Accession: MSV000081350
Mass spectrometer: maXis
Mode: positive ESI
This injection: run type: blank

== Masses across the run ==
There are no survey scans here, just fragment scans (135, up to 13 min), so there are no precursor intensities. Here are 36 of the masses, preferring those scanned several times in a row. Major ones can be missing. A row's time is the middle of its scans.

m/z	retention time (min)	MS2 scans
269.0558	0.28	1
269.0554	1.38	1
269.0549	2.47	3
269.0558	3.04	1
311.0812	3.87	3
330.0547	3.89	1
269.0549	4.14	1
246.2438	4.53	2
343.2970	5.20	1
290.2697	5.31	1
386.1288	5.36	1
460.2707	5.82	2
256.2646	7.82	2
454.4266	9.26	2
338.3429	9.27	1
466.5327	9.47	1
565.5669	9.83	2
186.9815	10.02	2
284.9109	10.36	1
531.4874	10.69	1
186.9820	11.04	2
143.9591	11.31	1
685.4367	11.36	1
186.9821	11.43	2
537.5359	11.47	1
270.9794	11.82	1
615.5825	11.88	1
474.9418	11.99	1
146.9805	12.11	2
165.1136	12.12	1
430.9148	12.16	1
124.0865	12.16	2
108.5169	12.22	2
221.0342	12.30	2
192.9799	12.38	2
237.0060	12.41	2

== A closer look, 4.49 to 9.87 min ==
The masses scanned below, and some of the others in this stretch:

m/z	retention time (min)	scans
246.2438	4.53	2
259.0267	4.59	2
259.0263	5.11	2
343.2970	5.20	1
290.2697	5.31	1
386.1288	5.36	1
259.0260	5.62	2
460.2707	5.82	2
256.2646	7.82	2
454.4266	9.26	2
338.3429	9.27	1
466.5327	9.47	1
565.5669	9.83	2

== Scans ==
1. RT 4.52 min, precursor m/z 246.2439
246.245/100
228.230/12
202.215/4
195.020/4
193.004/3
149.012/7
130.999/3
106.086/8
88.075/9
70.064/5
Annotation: The ion is C14H32NO2+. This scan alone may not settle the call.
Annotated peaks:
- m/z 70.064 C4H8N+
- m/z 88.075 C4H10NO+
- m/z 106.086 C4H12NO2+
- m/z 228.230 C14H30NO+ loss of H2O
- m/z 246.245 C14H32NO2+ precursor

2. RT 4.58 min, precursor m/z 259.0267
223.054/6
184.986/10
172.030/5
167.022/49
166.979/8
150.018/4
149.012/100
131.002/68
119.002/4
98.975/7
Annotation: Reads as metal adduct ion.

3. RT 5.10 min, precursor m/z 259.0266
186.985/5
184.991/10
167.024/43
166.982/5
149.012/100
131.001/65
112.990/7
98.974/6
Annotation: Reads as metal adduct ion.

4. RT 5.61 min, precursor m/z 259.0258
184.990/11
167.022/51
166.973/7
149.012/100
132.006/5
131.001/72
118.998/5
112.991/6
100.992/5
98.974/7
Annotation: Reads as metal adduct ion.

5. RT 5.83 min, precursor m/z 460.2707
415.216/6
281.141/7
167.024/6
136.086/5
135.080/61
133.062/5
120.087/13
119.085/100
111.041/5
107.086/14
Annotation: Fragments with one fitting formula: 119.085 C9H11+, 107.086 C8H11+. No confident formula. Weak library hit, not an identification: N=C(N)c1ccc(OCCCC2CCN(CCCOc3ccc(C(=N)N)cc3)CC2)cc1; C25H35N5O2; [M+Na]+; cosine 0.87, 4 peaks.

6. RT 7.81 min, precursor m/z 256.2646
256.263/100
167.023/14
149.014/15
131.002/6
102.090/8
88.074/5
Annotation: The ion is C16H34NO+. This scan alone may not settle the call.

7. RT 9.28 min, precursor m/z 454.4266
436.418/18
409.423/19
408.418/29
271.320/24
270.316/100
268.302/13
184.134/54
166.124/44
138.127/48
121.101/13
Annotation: [M+H]+ of C28H55NO3; a weak lead is 10-(octadecylamino)-10-oxodecanoic acid, CCCCCCCCCCCCCCCCCCNC(=O)CCCCCCCCC(=O)O or something close to it. Class: Fatty Acyls.
Annotated peaks:
- m/z 121.101 C9H13+
- m/z 138.127 C9H16N+
- m/z 166.124 C10H16NO+
- m/z 184.134 C10H18NO2+
- m/z 270.316 C18H40N+
- m/z 408.418 C27H54NO+ loss of CH2O2
- m/z 436.418 C28H54NO2+ loss of H2O

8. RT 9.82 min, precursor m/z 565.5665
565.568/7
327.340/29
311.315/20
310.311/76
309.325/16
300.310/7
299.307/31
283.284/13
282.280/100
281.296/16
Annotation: [M+H]+ of C36H72N2O2; probably N-[2-(hexadecanoylamino)ethyl]octadecanamide, CCCCCCCCCCCCCCCCCC(=O)NCCNC(=O)CCCCCCCCCCCCCCC or a near isomer. Class: Fatty Acyls.
Annotated peaks:
- m/z 281.296 C18H37N2+
- m/z 282.280 C18H36NO+
- m/z 299.307 C18H39N2O+
- m/z 309.325 C20H41N2+
- m/z 310.311 C20H40NO+
- m/z 565.568 C36H73N2O2+ precursor

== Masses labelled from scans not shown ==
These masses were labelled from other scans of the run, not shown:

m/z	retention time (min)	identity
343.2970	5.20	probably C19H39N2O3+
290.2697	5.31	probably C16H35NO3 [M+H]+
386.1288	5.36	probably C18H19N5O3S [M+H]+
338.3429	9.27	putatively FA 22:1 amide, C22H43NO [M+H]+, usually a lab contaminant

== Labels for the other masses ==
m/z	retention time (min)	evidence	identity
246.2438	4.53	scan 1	probably C14H32NO2+
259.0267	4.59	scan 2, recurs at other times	probably a metal adduct ion (perhaps background, or a peak's tail)
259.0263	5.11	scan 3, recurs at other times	probably a metal adduct ion (perhaps background, or a peak's tail)
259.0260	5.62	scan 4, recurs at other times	probably a metal adduct ion (perhaps background, or a peak's tail)
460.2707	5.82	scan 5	unlabelled
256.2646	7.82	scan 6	probably C16H34NO+
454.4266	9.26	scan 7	tentatively 10-(octadecylamino)-10-oxodecanoic acid or an isomer, C28H55NO3 [M+H]+, usually a lab contaminant
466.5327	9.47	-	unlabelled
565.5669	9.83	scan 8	likely N-[2-(hexadecanoylamino)ethyl]octadecanamide or an isomer, C36H72N2O2 [M+H]+, usually a lab contaminant